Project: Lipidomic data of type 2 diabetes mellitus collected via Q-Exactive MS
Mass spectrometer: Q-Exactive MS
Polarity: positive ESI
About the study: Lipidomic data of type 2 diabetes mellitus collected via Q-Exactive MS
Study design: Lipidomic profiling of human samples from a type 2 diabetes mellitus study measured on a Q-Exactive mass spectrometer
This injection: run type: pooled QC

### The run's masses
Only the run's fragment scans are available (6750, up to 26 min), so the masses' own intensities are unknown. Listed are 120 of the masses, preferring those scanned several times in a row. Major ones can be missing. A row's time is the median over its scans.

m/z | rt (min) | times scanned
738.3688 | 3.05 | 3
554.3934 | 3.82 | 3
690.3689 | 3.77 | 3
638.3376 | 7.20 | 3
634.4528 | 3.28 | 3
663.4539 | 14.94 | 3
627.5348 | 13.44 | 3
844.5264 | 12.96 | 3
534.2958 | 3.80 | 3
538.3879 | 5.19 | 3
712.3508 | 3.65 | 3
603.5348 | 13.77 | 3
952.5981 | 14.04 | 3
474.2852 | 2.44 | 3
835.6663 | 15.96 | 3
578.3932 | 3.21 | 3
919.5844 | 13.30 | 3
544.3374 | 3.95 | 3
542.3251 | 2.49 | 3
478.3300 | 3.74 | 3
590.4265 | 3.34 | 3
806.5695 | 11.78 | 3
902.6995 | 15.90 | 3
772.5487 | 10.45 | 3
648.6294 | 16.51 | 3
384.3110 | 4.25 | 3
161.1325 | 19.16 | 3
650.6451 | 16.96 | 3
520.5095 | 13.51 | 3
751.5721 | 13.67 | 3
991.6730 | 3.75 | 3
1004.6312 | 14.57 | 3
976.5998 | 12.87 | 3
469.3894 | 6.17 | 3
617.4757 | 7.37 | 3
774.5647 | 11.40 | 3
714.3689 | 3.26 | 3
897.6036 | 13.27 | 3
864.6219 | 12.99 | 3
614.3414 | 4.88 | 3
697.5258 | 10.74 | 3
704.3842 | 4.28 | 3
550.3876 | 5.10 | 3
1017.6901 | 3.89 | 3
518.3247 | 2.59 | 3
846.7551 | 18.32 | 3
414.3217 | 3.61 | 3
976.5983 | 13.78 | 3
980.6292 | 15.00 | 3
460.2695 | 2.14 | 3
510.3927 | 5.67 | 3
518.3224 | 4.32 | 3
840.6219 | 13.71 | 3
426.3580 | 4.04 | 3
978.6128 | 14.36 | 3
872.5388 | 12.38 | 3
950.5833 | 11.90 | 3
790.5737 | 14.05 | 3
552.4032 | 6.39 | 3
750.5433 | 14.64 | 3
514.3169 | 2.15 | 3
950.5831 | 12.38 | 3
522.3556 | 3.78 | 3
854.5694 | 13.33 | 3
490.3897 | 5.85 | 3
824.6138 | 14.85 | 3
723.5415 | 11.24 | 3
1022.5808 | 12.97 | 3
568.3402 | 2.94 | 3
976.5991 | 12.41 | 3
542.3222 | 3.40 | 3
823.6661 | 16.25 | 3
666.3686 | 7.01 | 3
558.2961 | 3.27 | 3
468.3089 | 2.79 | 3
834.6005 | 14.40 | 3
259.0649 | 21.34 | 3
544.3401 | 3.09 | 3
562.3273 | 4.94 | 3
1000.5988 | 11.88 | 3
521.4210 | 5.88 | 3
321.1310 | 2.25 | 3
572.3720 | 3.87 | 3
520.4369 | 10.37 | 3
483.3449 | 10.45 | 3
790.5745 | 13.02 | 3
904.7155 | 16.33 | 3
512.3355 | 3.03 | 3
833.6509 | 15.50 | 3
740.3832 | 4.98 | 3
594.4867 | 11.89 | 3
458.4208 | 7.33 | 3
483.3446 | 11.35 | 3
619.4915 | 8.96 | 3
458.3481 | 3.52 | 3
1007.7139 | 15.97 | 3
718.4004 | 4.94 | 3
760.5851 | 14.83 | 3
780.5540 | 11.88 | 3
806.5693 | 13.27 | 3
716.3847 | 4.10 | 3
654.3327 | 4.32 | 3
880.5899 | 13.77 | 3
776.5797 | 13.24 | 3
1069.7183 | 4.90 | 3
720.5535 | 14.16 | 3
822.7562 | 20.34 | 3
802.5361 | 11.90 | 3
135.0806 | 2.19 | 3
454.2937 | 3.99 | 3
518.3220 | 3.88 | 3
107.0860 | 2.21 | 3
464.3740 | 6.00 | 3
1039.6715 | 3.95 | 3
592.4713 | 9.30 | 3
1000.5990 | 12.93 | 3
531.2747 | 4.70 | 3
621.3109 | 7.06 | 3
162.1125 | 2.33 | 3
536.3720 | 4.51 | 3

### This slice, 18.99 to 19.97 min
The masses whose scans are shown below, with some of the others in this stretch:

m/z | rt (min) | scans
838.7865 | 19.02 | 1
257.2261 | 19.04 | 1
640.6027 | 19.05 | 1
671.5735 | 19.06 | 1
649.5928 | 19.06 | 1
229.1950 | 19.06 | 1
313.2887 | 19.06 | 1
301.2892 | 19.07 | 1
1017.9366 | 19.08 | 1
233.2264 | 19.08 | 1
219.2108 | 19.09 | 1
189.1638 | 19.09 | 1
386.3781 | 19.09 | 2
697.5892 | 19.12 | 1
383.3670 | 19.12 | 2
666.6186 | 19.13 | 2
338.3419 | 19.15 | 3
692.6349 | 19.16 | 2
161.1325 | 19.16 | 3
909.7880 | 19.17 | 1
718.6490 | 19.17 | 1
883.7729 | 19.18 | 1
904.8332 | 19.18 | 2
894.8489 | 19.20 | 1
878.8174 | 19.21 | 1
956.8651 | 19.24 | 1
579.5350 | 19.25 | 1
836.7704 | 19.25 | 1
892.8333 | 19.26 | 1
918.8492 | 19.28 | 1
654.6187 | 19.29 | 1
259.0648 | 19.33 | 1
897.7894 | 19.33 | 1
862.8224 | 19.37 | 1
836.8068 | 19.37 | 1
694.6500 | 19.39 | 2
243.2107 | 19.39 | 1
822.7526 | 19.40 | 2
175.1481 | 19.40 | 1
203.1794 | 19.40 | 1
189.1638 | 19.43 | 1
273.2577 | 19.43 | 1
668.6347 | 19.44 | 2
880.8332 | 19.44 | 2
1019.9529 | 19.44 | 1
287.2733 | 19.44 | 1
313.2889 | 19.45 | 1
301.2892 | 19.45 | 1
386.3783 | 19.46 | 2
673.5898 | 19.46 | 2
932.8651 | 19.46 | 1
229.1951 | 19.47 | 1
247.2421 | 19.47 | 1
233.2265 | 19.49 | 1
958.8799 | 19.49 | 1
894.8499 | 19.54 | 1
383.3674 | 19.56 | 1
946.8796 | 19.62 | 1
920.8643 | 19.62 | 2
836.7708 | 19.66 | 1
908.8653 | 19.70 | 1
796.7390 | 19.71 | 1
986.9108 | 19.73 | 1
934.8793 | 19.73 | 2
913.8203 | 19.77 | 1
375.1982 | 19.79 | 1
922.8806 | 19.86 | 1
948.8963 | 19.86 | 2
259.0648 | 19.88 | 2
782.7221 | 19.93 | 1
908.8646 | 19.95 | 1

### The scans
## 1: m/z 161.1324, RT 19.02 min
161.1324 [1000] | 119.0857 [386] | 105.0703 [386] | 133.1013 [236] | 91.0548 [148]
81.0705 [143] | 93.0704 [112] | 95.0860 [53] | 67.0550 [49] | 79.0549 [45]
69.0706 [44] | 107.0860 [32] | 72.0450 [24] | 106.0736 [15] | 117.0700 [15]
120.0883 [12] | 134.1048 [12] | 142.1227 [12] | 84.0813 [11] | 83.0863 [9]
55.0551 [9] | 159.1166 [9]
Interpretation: Composition C12H17+; not identified further.
Fragment ions:
- 161.1324 C12H17+ (precursor)
- 133.1013 C10H13+ loss of C2H4
- 119.0857 C9H11+ loss of C3H6
- 107.0860 C8H11+ loss of C4H6
- 105.0703 C8H9+ loss of C4H8
- 95.0860 C7H11+ loss of C5H6
- 93.0704 C7H9+ loss of C5H8
- 91.0548 C7H7+ loss of C5H10
- 81.0705 C6H9+ loss of C6H8
- 79.0549 C6H7+ loss of C6H10
- 69.0706 C5H9+ loss of C7H8
- 67.0550 C5H7+ loss of C7H10

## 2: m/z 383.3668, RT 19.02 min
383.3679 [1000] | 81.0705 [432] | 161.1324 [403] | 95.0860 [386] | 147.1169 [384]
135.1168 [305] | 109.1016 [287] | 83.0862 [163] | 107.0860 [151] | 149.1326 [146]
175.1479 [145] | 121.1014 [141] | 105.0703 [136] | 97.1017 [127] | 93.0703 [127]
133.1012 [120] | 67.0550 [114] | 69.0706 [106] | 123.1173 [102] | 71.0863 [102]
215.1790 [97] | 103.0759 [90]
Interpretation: Composition C28H47+; not identified further.
Fragment ions:
- 383.3679 C28H47+ (precursor)
- 175.1479 C13H19+
- 161.1324 C12H17+
- 149.1326 C11H17+
- 147.1169 C11H15+
- 135.1168 C10H15+
- 133.1012 C10H13+
- 123.1173 C9H15+
- 121.1014 C9H13+
- 109.1016 C8H13+
- 107.0860 C8H11+
- 105.0703 C8H9+
- 97.1017 C7H13+
- 95.0860 C7H11+
- 93.0703 C7H9+
- 83.0862 C6H11+
- 81.0705 C6H9+
- 71.0863 C5H11+
- 69.0706 C5H9+
- 67.0550 C5H7+
Candidates, with the chance of each:
- Campesterol, CC(C)C(C)CCC(C)C1CCC2C3CC=C4CC(O)CCC4(C)C3CCC12C as [M+H-H2O]+, p=0.26
- 6alpha-hydroxycampestanol, CC(C)C(C)CCC(C)C1CCC2C3CC(O)C4CC(O)CCC4(C)C3CCC12C as [M+H-2H2O]+, p=0.04
- something else, p=0.70

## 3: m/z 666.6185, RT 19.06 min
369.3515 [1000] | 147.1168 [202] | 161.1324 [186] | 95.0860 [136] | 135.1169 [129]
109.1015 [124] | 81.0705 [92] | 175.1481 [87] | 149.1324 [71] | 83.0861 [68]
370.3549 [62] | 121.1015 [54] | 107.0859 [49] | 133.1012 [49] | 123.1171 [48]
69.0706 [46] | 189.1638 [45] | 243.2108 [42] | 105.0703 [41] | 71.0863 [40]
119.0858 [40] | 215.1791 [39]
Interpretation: Fragments are those of a cholesteryl ester. Mass fits CE 18:2, C45H76O2, as [M+NH4]+.
Fragment ions:
- 243.2108 C18H27+
- 189.1638 C14H21+
- 175.1481 C13H19+
- 161.1324 C12H17+
- 149.1324 C11H17+
- 147.1168 C11H15+
- 135.1169 C10H15+
- 133.1012 C10H13+
- 123.1171 C9H15+
- 121.1015 C9H13+
- 109.1015 C8H13+
- 107.0859 C8H11+
- 105.0703 C8H9+
- 95.0860 C7H11+
- 83.0861 C6H11+
- 81.0705 C6H9+
- 71.0863 C5H11+
- 69.0706 C5H9+

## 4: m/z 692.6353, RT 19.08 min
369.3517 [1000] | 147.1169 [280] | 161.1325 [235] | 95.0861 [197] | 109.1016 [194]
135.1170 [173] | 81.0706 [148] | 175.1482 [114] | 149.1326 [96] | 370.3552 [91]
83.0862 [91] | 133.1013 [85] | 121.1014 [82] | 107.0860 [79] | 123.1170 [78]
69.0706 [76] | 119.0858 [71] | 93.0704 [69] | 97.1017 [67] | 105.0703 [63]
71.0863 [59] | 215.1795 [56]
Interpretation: Lipid: CE 20:3 (C47H78O2, [M+NH4]+).
Fragment ions:
- 215.1795 C16H23+
- 175.1482 C13H19+
- 161.1325 C12H17+
- 149.1326 C11H17+
- 147.1169 C11H15+
- 135.1170 C10H15+
- 133.1013 C10H13+
- 123.1170 C9H15+
- 121.1014 C9H13+
- 119.0858 C9H11+
- 109.1016 C8H13+
- 107.0860 C8H11+
- 105.0703 C8H9+
- 97.1017 C7H13+
- 95.0861 C7H11+
- 93.0704 C7H9+
- 83.0862 C6H11+
- 81.0706 C6H9+
- 71.0863 C5H11+
- 69.0706 C5H9+

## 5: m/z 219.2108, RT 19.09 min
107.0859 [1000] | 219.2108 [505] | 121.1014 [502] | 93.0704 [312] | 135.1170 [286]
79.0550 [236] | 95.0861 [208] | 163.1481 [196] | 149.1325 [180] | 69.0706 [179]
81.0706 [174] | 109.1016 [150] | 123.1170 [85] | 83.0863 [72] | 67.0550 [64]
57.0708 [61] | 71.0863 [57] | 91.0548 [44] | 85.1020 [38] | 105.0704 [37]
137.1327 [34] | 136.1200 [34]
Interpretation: Composition C16H27+; not identified further.
Fragment ions:
- 219.2108 C16H27+ (precursor)
- 163.1481 C12H19+ loss of C4H8
- 149.1325 C11H17+ loss of C5H10
- 135.1170 C10H15+ loss of C6H12
- 123.1170 C9H15+ loss of C7H12
- 121.1014 C9H13+ loss of C7H14
- 109.1016 C8H13+
- 107.0859 C8H11+
- 95.0861 C7H11+
- 93.0704 C7H9+
- 91.0548 C7H7+
- 83.0863 C6H11+
- 81.0706 C6H9+
- 79.0550 C6H7+
- 71.0863 C5H11+
- 69.0706 C5H9+
- 67.0550 C5H7+
- 57.0708 C4H9+

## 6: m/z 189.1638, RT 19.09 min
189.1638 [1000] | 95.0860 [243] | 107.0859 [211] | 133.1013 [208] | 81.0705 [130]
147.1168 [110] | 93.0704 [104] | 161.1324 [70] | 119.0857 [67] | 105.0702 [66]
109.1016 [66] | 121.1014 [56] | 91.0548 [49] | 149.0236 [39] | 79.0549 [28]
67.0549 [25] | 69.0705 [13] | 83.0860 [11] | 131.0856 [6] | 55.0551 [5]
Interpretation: Composition C14H21+; not identified further.
Fragment ions:
- 189.1638 C14H21+ (precursor)
- 161.1324 C12H17+ loss of C2H4
- 147.1168 C11H15+ loss of C3H6
- 133.1013 C10H13+ loss of C4H8
- 121.1014 C9H13+ loss of C5H8
- 119.0857 C9H11+ loss of C5H10
- 109.1016 C8H13+ loss of C6H8
- 107.0859 C8H11+ loss of C6H10
- 105.0702 C8H9+ loss of C6H12
- 95.0860 C7H11+ loss of C7H10
- 93.0704 C7H9+ loss of C7H12
- 91.0548 C7H7+ loss of C7H14
- 83.0860 C6H11+
- 81.0705 C6H9+
- 79.0549 C6H7+
- 69.0705 C5H9+
- 67.0549 C5H7+

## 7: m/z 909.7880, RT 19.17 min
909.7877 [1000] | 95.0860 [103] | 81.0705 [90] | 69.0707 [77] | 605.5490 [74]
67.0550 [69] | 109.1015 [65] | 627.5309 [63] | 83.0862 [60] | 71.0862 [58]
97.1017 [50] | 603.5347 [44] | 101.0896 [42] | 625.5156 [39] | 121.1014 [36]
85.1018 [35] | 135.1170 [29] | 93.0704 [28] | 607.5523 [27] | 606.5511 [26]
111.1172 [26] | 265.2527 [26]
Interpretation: Ion C57H106NaO6+, likely [M+Na]+ of C57H106O6; structure open.
Fragment ions:
- 909.7877 C57H106NaO6+ (precursor)
- 605.5490 C37H74NaO4+
- 603.5347 C37H72NaO4+
- 265.2527 C18H33O+
- 135.1170 C10H15+
- 121.1014 C9H13+
- 111.1172 C8H15+
- 109.1015 C8H13+
- 97.1017 C7H13+
- 95.0860 C7H11+
- 93.0704 C7H9+
- 85.1018 C6H13+
- 83.0862 C6H11+
- 81.0705 C6H9+
- 71.0862 C5H11+
- 69.0707 C5H9+
- 67.0550 C5H7+

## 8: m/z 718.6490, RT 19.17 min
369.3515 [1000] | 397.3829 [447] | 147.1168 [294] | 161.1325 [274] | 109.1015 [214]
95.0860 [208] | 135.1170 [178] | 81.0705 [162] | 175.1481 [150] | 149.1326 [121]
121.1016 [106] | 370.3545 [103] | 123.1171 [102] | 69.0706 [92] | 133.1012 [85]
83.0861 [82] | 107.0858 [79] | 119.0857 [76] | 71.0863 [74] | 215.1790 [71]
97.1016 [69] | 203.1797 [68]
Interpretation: [M+NH4]+ of CE 22:4, C49H80O2 (rule-based lipid annotation). Double-bond position and branching are not determined.
Fragment ions:
- 203.1797 C15H23+
- 175.1481 C13H19+
- 161.1325 C12H17+
- 149.1326 C11H17+
- 147.1168 C11H15+
- 135.1170 C10H15+
- 133.1012 C10H13+
- 123.1171 C9H15+
- 121.1016 C9H13+
- 119.0857 C9H11+
- 109.1015 C8H13+
- 107.0858 C8H11+
- 97.1016 C7H13+
- 95.0860 C7H11+
- 83.0861 C6H11+
- 81.0705 C6H9+
- 71.0863 C5H11+
- 69.0706 C5H9+

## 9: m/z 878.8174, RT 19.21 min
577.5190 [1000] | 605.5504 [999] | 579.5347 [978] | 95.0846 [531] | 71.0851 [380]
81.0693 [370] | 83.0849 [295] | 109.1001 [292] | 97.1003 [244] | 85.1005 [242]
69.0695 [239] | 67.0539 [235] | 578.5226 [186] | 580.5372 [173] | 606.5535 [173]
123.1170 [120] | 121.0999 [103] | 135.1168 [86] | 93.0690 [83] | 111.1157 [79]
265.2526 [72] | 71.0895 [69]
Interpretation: triacylglycerol; TG 52:1; C55H104O6; [M+NH4]+. Sum composition; the individual chains are not resolved.
Fragment ions:
- 265.2526 C18H33O+
- 135.1168 C10H15+
- 123.1170 C9H15+
- 85.1005 C6H13+
- 83.0849 C6H11+
- 81.0693 C6H9+
- 71.0851 C5H11+
- 69.0695 C5H9+
- 67.0539 C5H7+

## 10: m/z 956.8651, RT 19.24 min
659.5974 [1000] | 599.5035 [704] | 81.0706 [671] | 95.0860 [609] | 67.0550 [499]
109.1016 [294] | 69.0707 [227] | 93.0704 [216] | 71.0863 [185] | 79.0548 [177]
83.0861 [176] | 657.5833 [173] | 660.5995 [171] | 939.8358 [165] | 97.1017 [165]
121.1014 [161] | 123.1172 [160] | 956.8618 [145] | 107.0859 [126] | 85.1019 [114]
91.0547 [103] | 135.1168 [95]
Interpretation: [M+NH4]+ of TG 58:4, C61H110O6 (rule-based lipid annotation). Only the total of carbons and double bonds is known.
Fragment ions:
- 956.8618 C61H114NO6+ (precursor)
- 657.5833 C43H77O4+
- 135.1168 C10H15+
- 123.1172 C9H15+
- 121.1014 C9H13+
- 109.1016 C8H13+
- 107.0859 C8H11+
- 97.1017 C7H13+
- 95.0860 C7H11+
- 93.0704 C7H9+
- 91.0547 C7H7+
- 85.1019 C6H13+
- 83.0861 C6H11+
- 81.0706 C6H9+
- 79.0548 C6H7+
- 71.0863 C5H11+
- 69.0707 C5H9+
- 67.0550 C5H7+

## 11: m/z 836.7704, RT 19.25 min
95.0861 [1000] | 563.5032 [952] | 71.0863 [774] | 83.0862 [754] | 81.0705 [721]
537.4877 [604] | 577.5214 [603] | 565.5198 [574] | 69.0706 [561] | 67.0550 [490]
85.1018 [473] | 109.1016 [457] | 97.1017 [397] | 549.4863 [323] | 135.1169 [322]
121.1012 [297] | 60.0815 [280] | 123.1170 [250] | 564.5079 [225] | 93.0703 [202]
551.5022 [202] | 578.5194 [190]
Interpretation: Composition C52H102NO6+; not identified further.
Fragment ions:
- 577.5214 C37H69O4+
- 565.5198 C36H69O4+
- 135.1169 C10H15+
- 123.1170 C9H15+
- 121.1012 C9H13+
- 109.1016 C8H13+
- 97.1017 C7H13+
- 95.0861 C7H11+
- 93.0703 C7H9+
- 85.1018 C6H13+
- 83.0862 C6H11+
- 81.0705 C6H9+
- 71.0863 C5H11+
- 69.0706 C5H9+
- 67.0550 C5H7+

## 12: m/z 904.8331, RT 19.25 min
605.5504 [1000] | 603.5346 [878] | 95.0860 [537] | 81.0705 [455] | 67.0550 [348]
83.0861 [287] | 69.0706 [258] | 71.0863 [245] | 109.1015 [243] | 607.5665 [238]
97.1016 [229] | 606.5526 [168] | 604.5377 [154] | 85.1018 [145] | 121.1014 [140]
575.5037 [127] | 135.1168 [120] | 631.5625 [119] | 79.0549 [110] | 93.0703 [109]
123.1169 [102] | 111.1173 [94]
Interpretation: Appears at about the same time as scan 7, and the two masses fit one molecule, C57H106O6, as [M+Na]+ there and [M+NH4]+ here. triacylglycerol; TG 54:2; C57H106O6; [M+NH4]+.
Fragment ions:
- 607.5665 C39H75O4+
- 575.5037 C37H67O4+
- 135.1168 C10H15+
- 123.1169 C9H15+
- 121.1014 C9H13+
- 111.1173 C8H15+
- 109.1015 C8H13+
- 97.1016 C7H13+
- 95.0860 C7H11+
- 93.0703 C7H9+
- 85.1018 C6H13+
- 83.0861 C6H11+
- 81.0705 C6H9+
- 79.0549 C6H7+
- 71.0863 C5H11+
- 69.0706 C5H9+
- 67.0550 C5H7+

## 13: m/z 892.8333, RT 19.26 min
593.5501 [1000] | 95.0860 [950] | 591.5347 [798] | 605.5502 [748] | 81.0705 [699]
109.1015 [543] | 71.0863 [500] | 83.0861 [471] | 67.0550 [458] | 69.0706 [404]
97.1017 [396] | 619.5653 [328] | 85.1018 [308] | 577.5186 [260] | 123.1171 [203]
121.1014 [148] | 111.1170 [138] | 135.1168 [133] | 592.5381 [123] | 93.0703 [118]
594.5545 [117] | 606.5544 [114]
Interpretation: Level 3: TG 53:1 | C56H106O6 | [M+NH4]+. Only the total of carbons and double bonds is known.
Fragment ions:
- 135.1168 C10H15+
- 123.1171 C9H15+
- 121.1014 C9H13+
- 111.1170 C8H15+
- 109.1015 C8H13+
- 97.1017 C7H13+
- 95.0860 C7H11+
- 93.0703 C7H9+
- 85.1018 C6H13+
- 83.0861 C6H11+
- 81.0705 C6H9+
- 71.0863 C5H11+
- 69.0706 C5H9+
- 67.0550 C5H7+

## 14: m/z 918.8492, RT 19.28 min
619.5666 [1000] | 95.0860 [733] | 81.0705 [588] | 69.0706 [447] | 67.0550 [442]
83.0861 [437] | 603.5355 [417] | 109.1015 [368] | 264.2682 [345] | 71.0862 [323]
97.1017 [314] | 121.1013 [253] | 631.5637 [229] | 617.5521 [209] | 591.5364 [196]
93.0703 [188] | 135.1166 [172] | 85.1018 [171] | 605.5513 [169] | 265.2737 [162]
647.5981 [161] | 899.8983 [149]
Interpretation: triacylglycerol; TG 55:2; C58H108O6; [M+NH4]+. Sum composition; the individual chains are not resolved.
Fragment ions:
- 647.5981 C42H79O4+
- 619.5666 C40H75O4+
- 617.5521 C40H73O4+
- 605.5513 C39H73O4+
- 603.5355 C39H71O4+
- 591.5364 C38H71O4+
- 135.1166 C10H15+
- 121.1013 C9H13+
- 109.1015 C8H13+
- 97.1017 C7H13+
- 95.0860 C7H11+
- 93.0703 C7H9+
- 85.1018 C6H13+
- 83.0861 C6H11+
- 81.0705 C6H9+
- 71.0862 C5H11+
- 69.0706 C5H9+
- 67.0550 C5H7+

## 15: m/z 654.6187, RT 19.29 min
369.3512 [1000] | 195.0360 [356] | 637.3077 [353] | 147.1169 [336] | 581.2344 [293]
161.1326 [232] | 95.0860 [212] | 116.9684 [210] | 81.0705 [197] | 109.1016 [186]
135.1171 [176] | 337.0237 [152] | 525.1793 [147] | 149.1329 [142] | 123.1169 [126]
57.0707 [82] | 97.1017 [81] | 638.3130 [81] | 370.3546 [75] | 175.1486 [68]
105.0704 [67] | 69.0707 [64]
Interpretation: Fragments are those of a cholesteryl ester. Mass fits CE 17:1, C44H76O2, as [M+NH4]+.
Fragment ions:
- 175.1486 C13H19+
- 161.1326 C12H17+
- 149.1329 C11H17+
- 147.1169 C11H15+
- 135.1171 C10H15+
- 123.1169 C9H15+
- 109.1016 C8H13+
- 105.0704 C8H9+
- 97.1017 C7H13+
- 95.0860 C7H11+
- 81.0705 C6H9+
- 69.0707 C5H9+
- 57.0707 C4H9+

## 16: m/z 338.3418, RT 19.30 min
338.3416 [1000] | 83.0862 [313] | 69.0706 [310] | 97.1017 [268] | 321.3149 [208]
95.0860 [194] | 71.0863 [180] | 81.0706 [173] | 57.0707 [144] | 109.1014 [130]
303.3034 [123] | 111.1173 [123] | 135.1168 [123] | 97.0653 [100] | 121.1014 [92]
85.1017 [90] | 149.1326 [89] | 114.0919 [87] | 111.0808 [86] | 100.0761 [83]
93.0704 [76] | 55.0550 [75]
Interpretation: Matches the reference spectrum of FA 22:1 amide: C22H43NO, ion [M+H]+.
Fragment ions:
- 338.3416 C22H44NO+ (precursor)
- 149.1326 C11H17+
- 135.1168 C10H15+
- 121.1014 C9H13+
- 114.0919 C6H12NO+
- 111.1173 C8H15+
- 111.0808 C7H11O+
- 109.1014 C8H13+
- 100.0761 C5H10NO+
- 97.1017 C7H13+
- 97.0653 C6H9O+
- 95.0860 C7H11+
- 93.0704 C7H9+
- 85.1017 C6H13+
- 83.0862 C6H11+
- 81.0706 C6H9+
- 71.0863 C5H11+
- 69.0706 C5H9+
- 57.0707 C4H9+
- 55.0550 C4H7+

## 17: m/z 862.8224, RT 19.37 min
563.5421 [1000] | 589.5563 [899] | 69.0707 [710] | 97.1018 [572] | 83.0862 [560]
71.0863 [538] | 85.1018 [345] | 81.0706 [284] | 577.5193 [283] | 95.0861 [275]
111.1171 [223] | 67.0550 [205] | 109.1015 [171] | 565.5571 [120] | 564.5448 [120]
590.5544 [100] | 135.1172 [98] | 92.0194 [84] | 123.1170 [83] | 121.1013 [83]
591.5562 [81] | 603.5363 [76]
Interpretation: Ion C55H108NO5+, likely [M+NH4]+ of C55H104O5; structure open.
Fragment ions:
- 590.5544 C38H72NO3+
- 589.5563 C39H73O3+
- 565.5571 C37H73O3+
- 563.5421 C37H71O3+
- 135.1172 C10H15+
- 123.1170 C9H15+
- 121.1013 C9H13+
- 111.1171 C8H15+
- 109.1015 C8H13+
- 97.1018 C7H13+
- 95.0861 C7H11+
- 85.1018 C6H13+
- 83.0862 C6H11+
- 81.0706 C6H9+
- 71.0863 C5H11+
- 69.0707 C5H9+
- 67.0550 C5H7+

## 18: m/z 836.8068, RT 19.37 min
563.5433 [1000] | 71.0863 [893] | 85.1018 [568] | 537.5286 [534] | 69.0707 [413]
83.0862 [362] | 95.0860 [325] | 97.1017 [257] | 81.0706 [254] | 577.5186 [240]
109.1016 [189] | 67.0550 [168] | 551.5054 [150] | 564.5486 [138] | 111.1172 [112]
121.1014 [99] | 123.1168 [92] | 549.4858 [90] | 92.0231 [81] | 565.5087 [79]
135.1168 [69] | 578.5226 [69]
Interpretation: Ion C53H106NO5+, likely [M+NH4]+ of C53H102O5; structure open.
Fragment ions:
- 563.5433 C37H71O3+
- 551.5054 C35H67O4+
- 135.1168 C10H15+
- 123.1168 C9H15+
- 121.1014 C9H13+
- 111.1172 C8H15+
- 109.1016 C8H13+
- 97.1017 C7H13+
- 95.0860 C7H11+
- 85.1018 C6H13+
- 83.0862 C6H11+
- 81.0706 C6H9+
- 71.0863 C5H11+
- 69.0707 C5H9+
- 67.0550 C5H7+

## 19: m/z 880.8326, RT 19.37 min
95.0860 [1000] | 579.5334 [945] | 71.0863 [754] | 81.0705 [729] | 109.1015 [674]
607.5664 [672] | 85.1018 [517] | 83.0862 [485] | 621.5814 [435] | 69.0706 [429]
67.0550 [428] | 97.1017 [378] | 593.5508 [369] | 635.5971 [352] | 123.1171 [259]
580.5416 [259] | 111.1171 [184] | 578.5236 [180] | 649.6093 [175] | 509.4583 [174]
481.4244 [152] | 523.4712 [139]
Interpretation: Level 3: TG 52:0 | C55H106O6 | [M+NH4]+. Sum composition; the individual chains are not resolved.
Fragment ions:
- 607.5664 C39H75O4+
- 593.5508 C38H73O4+
- 509.4583 C32H61O4+
- 123.1171 C9H15+
- 111.1171 C8H15+
- 109.1015 C8H13+
- 97.1017 C7H13+
- 95.0860 C7H11+
- 85.1018 C6H13+
- 83.0862 C6H11+
- 81.0705 C6H9+
- 71.0863 C5H11+
- 69.0706 C5H9+
- 67.0550 C5H7+

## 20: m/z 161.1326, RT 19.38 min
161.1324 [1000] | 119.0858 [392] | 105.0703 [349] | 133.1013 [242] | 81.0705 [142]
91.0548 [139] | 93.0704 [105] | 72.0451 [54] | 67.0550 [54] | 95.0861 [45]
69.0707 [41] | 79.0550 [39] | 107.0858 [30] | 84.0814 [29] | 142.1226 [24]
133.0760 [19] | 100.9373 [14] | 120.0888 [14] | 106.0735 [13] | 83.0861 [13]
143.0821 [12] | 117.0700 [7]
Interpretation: Composition C12H17+; not identified further.
Fragment ions:
- 161.1324 C12H17+ (precursor)
- 133.1013 C10H13+ loss of C2H4
- 119.0858 C9H11+ loss of C3H6
- 107.0858 C8H11+ loss of C4H6
- 105.0703 C8H9+ loss of C4H8
- 95.0861 C7H11+ loss of C5H6
- 93.0704 C7H9+ loss of C5H8
- 91.0548 C7H7+ loss of C5H10
- 81.0705 C6H9+ loss of C6H8
- 79.0550 C6H7+ loss of C6H10
- 69.0707 C5H9+ loss of C7H8
- 67.0550 C5H7+ loss of C7H10

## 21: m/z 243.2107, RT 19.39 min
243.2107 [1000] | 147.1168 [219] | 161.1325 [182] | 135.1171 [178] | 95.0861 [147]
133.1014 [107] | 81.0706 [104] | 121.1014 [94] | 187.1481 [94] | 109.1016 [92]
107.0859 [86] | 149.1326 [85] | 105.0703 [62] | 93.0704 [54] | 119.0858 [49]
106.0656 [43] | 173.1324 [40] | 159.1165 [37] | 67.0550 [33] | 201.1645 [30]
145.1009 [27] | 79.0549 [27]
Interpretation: Composition C18H27+; not identified further.
Fragment ions:
- 243.2107 C18H27+ (precursor)
- 201.1645 C15H21+ loss of C3H6
- 187.1481 C14H19+ loss of C4H8
- 173.1324 C13H17+ loss of C5H10
- 161.1325 C12H17+ loss of C6H10
- 159.1165 C12H15+ loss of C6H12
- 149.1326 C11H17+ loss of C7H10
- 147.1168 C11H15+ loss of C7H12
- 145.1009 C11H13+ loss of C7H14
- 135.1171 C10H15+
- 133.1014 C10H13+
- 121.1014 C9H13+
- 119.0858 C9H11+
- 109.1016 C8H13+
- 107.0859 C8H11+
- 105.0703 C8H9+
- 95.0861 C7H11+
- 93.0704 C7H9+
- 81.0706 C6H9+
- 79.0549 C6H7+
- 67.0550 C5H7+

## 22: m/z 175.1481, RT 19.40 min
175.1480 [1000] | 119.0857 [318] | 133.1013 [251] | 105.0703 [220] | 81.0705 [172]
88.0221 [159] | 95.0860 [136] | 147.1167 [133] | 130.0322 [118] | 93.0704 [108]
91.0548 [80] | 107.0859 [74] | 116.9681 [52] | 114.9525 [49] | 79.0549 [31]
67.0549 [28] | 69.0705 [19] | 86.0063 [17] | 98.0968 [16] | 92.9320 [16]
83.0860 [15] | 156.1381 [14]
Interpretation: Composition C13H19+; not identified further.
Fragment ions:
- 175.1480 C13H19+ (precursor)
- 147.1167 C11H15+ loss of C2H4
- 133.1013 C10H13+ loss of C3H6
- 119.0857 C9H11+ loss of C4H8
- 107.0859 C8H11+ loss of C5H8
- 105.0703 C8H9+ loss of C5H10
- 95.0860 C7H11+ loss of C6H8
- 93.0704 C7H9+ loss of C6H10
- 91.0548 C7H7+ loss of C6H12
- 83.0860 C6H11+ loss of C7H8
- 81.0705 C6H9+ loss of C7H10
- 79.0549 C6H7+ loss of C7H12
- 69.0705 C5H9+
- 67.0549 C5H7+
Candidates for C13H20O [M+H-H2O]+, with the chance of each:
- 2,5,5-trimethyl-1,3,6,7-tetrahydronaphthalen-2-ol, CC1(O)CC=C2C(=CCCC2(C)C)C1, p=0.12
- CC1=CC2=CC(O)CC(C)(C)C2CC1 (in silico), p=0.03
- something else, p=0.85

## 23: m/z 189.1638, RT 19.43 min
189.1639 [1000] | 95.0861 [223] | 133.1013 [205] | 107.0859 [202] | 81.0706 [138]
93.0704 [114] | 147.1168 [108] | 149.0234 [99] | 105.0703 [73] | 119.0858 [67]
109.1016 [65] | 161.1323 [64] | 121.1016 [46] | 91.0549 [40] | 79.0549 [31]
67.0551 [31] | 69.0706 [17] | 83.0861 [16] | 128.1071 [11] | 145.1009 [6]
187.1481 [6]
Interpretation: Composition C14H21+; not identified further.
Fragment ions:
- 189.1639 C14H21+ (precursor)
- 161.1323 C12H17+ loss of C2H4
- 147.1168 C11H15+ loss of C3H6
- 133.1013 C10H13+ loss of C4H8
- 121.1016 C9H13+ loss of C5H8
- 119.0858 C9H11+ loss of C5H10
- 109.1016 C8H13+ loss of C6H8
- 107.0859 C8H11+ loss of C6H10
- 105.0703 C8H9+ loss of C6H12
- 95.0861 C7H11+ loss of C7H10
- 93.0704 C7H9+ loss of C7H12
- 91.0549 C7H7+ loss of C7H14
- 83.0861 C6H11+
- 81.0706 C6H9+
- 79.0549 C6H7+
- 69.0706 C5H9+
- 67.0551 C5H7+

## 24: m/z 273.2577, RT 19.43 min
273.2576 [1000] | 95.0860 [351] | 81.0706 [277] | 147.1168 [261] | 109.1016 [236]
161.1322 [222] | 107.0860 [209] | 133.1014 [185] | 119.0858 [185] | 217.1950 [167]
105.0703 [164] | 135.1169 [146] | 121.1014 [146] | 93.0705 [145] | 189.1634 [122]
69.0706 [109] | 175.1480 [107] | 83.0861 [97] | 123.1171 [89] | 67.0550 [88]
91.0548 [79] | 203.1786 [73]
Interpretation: Composition C20H33+; not identified further.
Fragment ions:
- 273.2576 C20H33+ (precursor)
- 217.1950 C16H25+ loss of C4H8
- 175.1480 C13H19+ loss of C7H14
- 161.1322 C12H17+
- 147.1168 C11H15+
- 135.1169 C10H15+
- 133.1014 C10H13+
- 123.1171 C9H15+
- 121.1014 C9H13+
- 119.0858 C9H11+
- 109.1016 C8H13+
- 107.0860 C8H11+
- 105.0703 C8H9+
- 95.0860 C7H11+
- 93.0705 C7H9+
- 91.0548 C7H7+
- 83.0861 C6H11+
- 81.0706 C6H9+
- 69.0706 C5H9+
- 67.0550 C5H7+

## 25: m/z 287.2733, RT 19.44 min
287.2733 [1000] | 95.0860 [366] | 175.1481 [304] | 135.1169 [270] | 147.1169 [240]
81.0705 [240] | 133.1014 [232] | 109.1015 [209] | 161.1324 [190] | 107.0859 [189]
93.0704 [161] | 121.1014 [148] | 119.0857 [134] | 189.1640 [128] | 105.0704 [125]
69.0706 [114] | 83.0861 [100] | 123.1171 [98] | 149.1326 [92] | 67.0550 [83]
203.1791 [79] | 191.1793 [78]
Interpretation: Composition C21H35+; not identified further.
Fragment ions:
- 287.2733 C21H35+ (precursor)
- 191.1793 C14H23+ loss of C7H12
- 189.1640 C14H21+ loss of C7H14
- 175.1481 C13H19+
- 161.1324 C12H17+
- 149.1326 C11H17+
- 147.1169 C11H15+
- 135.1169 C10H15+
- 133.1014 C10H13+
- 123.1171 C9H15+
- 121.1014 C9H13+
- 119.0857 C9H11+
- 109.1015 C8H13+
- 107.0859 C8H11+
- 105.0704 C8H9+
- 95.0860 C7H11+
- 93.0704 C7H9+
- 83.0861 C6H11+
- 81.0705 C6H9+
- 69.0706 C5H9+
- 67.0550 C5H7+

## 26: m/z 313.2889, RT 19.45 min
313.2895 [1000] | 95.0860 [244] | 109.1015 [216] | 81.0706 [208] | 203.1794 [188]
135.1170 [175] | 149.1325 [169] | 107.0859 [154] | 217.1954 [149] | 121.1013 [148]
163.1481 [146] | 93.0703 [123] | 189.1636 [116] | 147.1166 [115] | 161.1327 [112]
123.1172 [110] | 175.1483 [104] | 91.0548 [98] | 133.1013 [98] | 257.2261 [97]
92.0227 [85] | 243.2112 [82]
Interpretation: Composition C23H37+; not identified further.
Fragment ions:
- 313.2895 C23H37+ (precursor)
- 243.2112 C18H27+ loss of C5H10
- 217.1954 C16H25+ loss of C7H12
- 203.1794 C15H23+
- 189.1636 C14H21+
- 175.1483 C13H19+
- 163.1481 C12H19+
- 161.1327 C12H17+
- 149.1325 C11H17+
- 147.1166 C11H15+
- 135.1170 C10H15+
- 133.1013 C10H13+
- 123.1172 C9H15+
- 121.1013 C9H13+
- 109.1015 C8H13+
- 107.0859 C8H11+
- 95.0860 C7H11+
- 93.0703 C7H9+
- 91.0548 C7H7+
- 81.0706 C6H9+

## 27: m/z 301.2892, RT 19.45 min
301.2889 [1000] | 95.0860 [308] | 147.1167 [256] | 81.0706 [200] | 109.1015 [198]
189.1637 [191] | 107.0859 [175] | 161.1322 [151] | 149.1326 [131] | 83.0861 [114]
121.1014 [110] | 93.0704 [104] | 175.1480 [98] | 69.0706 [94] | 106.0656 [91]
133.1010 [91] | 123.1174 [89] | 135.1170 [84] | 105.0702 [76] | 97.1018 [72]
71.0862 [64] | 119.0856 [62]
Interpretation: Composition C22H37+; not identified further.
Fragment ions:
- 301.2889 C22H37+ (precursor)
- 189.1637 C14H21+
- 175.1480 C13H19+
- 161.1322 C12H17+
- 149.1326 C11H17+
- 147.1167 C11H15+
- 135.1170 C10H15+
- 133.1010 C10H13+
- 123.1174 C9H15+
- 121.1014 C9H13+
- 119.0856 C9H11+
- 109.1015 C8H13+
- 107.0859 C8H11+
- 105.0702 C8H9+
- 97.1018 C7H13+
- 95.0860 C7H11+
- 93.0704 C7H9+
- 83.0861 C6H11+
- 81.0706 C6H9+
- 71.0862 C5H11+
- 69.0706 C5H9+

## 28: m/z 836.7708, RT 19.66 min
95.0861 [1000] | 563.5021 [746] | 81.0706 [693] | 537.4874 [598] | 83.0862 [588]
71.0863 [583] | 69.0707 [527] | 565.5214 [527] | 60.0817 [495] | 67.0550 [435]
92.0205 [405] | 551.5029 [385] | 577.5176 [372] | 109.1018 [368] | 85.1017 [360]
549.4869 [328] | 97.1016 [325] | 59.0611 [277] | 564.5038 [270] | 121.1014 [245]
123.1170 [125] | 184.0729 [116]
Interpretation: Composition C52H102NO6+; not identified further.
Fragment ions:
- 565.5214 C36H69O4+
- 123.1170 C9H15+
- 121.1014 C9H13+
- 109.1018 C8H13+
- 97.1016 C7H13+
- 95.0861 C7H11+
- 85.1017 C6H13+
- 83.0862 C6H11+
- 81.0706 C6H9+
- 71.0863 C5H11+
- 69.0707 C5H9+
- 67.0550 C5H7+

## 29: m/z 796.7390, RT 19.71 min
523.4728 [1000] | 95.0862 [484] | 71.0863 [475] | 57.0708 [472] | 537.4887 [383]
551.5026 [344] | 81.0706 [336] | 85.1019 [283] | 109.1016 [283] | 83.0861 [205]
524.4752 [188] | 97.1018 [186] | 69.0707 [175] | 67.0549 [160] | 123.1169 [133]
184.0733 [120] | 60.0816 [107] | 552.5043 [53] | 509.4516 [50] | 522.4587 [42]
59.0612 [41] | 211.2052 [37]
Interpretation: Composition C49H98NO6+; not identified further. Class: Glycerolipids.
Fragment ions:
- 537.4887 C34H65O4+
- 523.4728 C33H63O4+
- 123.1169 C9H15+
- 109.1016 C8H13+
- 97.1018 C7H13+
- 95.0862 C7H11+
- 85.1019 C6H13+
- 83.0861 C6H11+
- 81.0706 C6H9+
- 71.0863 C5H11+
- 69.0707 C5H9+
- 67.0549 C5H7+
- 57.0708 C4H9+

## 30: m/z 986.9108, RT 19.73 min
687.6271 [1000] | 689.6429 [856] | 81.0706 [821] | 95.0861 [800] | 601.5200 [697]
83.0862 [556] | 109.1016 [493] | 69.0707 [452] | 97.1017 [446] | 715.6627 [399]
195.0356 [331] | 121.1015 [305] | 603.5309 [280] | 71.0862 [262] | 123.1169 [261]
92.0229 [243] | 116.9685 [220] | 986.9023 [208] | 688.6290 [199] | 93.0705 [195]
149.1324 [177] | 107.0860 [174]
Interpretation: Level 3: TG 60:3 | C63H116O6 | [M+NH4]+.
Fragment ions:
- 715.6627 C47H87O4+
- 601.5200 C39H69O4+
- 149.1324 C11H17+
- 123.1169 C9H15+
- 121.1015 C9H13+
- 109.1016 C8H13+
- 107.0860 C8H11+
- 97.1017 C7H13+
- 95.0861 C7H11+
- 93.0705 C7H9+
- 83.0862 C6H11+
- 81.0706 C6H9+
- 71.0862 C5H11+
- 69.0707 C5H9+

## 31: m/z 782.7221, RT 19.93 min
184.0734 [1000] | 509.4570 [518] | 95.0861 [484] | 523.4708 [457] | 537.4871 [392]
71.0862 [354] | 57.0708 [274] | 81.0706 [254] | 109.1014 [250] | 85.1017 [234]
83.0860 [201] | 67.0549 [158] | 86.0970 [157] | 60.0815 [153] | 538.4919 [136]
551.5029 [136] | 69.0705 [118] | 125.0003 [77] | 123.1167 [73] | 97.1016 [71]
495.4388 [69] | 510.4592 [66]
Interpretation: Formula only (level 4): ion C48H96NO6+; adduct uncertain.
Fragment ions:
- 509.4570 C32H61O4+
- 123.1167 C9H15+
- 109.1014 C8H13+
- 97.1016 C7H13+
- 95.0861 C7H11+
- 86.0970 C5H12N+
- 85.1017 C6H13+
- 83.0860 C6H11+
- 81.0706 C6H9+
- 71.0862 C5H11+
- 69.0705 C5H9+
- 67.0549 C5H7+
- 60.0815 C3H10N+
- 57.0708 C4H9+

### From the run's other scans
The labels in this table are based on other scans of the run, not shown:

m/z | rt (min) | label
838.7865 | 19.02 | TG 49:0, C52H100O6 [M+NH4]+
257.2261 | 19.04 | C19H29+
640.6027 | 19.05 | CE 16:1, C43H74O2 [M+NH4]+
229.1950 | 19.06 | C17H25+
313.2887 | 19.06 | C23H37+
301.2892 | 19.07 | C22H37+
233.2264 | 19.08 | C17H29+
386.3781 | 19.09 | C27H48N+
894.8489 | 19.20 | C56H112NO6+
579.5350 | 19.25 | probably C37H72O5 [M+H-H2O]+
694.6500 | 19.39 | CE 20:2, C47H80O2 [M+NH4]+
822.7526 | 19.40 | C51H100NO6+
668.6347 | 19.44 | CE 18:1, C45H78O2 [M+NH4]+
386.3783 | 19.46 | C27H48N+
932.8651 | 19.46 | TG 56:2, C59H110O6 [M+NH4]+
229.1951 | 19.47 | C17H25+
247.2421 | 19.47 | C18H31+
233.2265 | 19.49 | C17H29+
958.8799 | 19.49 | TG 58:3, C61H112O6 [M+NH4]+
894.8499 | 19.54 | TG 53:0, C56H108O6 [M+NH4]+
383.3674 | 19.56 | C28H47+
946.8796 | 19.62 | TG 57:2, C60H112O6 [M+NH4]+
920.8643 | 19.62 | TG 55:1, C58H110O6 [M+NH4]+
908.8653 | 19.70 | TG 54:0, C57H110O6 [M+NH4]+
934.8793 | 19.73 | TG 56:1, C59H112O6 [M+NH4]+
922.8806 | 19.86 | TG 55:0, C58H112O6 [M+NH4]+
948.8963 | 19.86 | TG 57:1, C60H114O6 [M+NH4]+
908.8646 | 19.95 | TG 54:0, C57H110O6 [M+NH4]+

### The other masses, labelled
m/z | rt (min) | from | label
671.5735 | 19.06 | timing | probably [M+Na]+ of the molecule that gives 666.6186 (CE 18:2)
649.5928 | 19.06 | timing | probably [M+H]+ of the molecule that gives 666.6186 (CE 18:2)
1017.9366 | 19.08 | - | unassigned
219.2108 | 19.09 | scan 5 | C16H27+
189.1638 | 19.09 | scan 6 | C14H21+
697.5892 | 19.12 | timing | probably [M+Na]+ of the molecule that gives 692.6349 (CE 20:3)
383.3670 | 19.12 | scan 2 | C28H47+
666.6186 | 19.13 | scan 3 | CE 18:2, C45H76O2 [M+NH4]+
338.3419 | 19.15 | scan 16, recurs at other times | putatively FA 22:1 amide, C22H43NO [M+H]+, usually a lab contaminant (perhaps background, or a peak's tail)
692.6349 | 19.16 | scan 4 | CE 20:3, C47H78O2 [M+NH4]+
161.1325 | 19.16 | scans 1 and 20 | C12H17+
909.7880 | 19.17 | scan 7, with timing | probably [M+Na]+ of the molecule that gives 904.8332 (TG 54:2)
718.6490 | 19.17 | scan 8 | CE 22:4, C49H80O2 [M+NH4]+
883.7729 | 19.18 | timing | probably [M+Na]+ of the molecule that gives 878.8174 (TG 52:1)
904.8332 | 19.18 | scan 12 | TG 54:2, C57H106O6 [M+NH4]+
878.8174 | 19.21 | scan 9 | TG 52:1, C55H104O6 [M+NH4]+
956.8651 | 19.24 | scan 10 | TG 58:4, C61H110O6 [M+NH4]+
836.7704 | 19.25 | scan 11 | C52H102NO6+
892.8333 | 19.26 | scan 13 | TG 53:1, C56H106O6 [M+NH4]+
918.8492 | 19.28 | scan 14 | TG 55:2, C58H108O6 [M+NH4]+
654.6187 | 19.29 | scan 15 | CE 17:1, C44H76O2 [M+NH4]+
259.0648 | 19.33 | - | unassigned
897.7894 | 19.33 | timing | probably [M+Na]+ of the molecule that gives 892.8333 (TG 53:1)
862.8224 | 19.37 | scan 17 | probably C55H104O5 [M+NH4]+
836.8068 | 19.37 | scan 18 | probably C53H102O5 [M+NH4]+
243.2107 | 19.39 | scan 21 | C18H27+
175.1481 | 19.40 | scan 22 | C13H19+
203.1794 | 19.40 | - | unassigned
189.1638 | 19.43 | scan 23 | C14H21+
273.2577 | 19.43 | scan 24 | C20H33+
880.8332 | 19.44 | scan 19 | TG 52:0, C55H106O6 [M+NH4]+
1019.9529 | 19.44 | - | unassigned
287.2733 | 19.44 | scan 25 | C21H35+
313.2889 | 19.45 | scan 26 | C23H37+
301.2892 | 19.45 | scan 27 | C22H37+
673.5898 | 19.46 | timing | probably [M+Na]+ of the molecule that gives 668.6347 (CE 18:1)
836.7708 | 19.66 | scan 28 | C52H102NO6+
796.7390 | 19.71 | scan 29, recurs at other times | C49H98NO6+ (perhaps background, or a peak's tail)
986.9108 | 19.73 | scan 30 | TG 60:3, C63H116O6 [M+NH4]+
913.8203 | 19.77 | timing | probably [M+Na]+ of the molecule that gives 908.8653 (TG 54:0)
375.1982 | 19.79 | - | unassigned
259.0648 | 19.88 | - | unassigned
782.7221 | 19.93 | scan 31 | C48H96NO6+

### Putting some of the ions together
- At 19.13 min, 3 masses probably come from one molecule, CE 18:2 (C45H76O2): 666.6186 [M+NH4]+, 649.5928 [M+H]+ and 671.5735 [M+Na]+.
- At 19.16 min, 2 masses probably come from one molecule, CE 20:3 (C47H78O2): 692.6349 [M+NH4]+ and 697.5892 [M+Na]+.
- At 19.18 min, 2 masses probably come from one molecule, TG 54:2 (C57H106O6): 904.8332 [M+NH4]+ and 909.7880 [M+Na]+.
- At 19.21 min, 2 masses probably come from one molecule, TG 52:1 (C55H104O6): 878.8174 [M+NH4]+ and 883.7729 [M+Na]+.
- At 19.26 min, 2 masses probably come from one molecule, TG 53:1 (C56H106O6): 892.8333 [M+NH4]+ and 897.7894 [M+Na]+.
- At 19.44 min, 2 masses probably come from one molecule, CE 18:1 (C45H78O2): 668.6347 [M+NH4]+ and 673.5898 [M+Na]+.
- At 19.70 min, 2 masses probably come from one molecule, TG 54:0 (C57H110O6): 908.8653 [M+NH4]+ and 913.8203 [M+Na]+.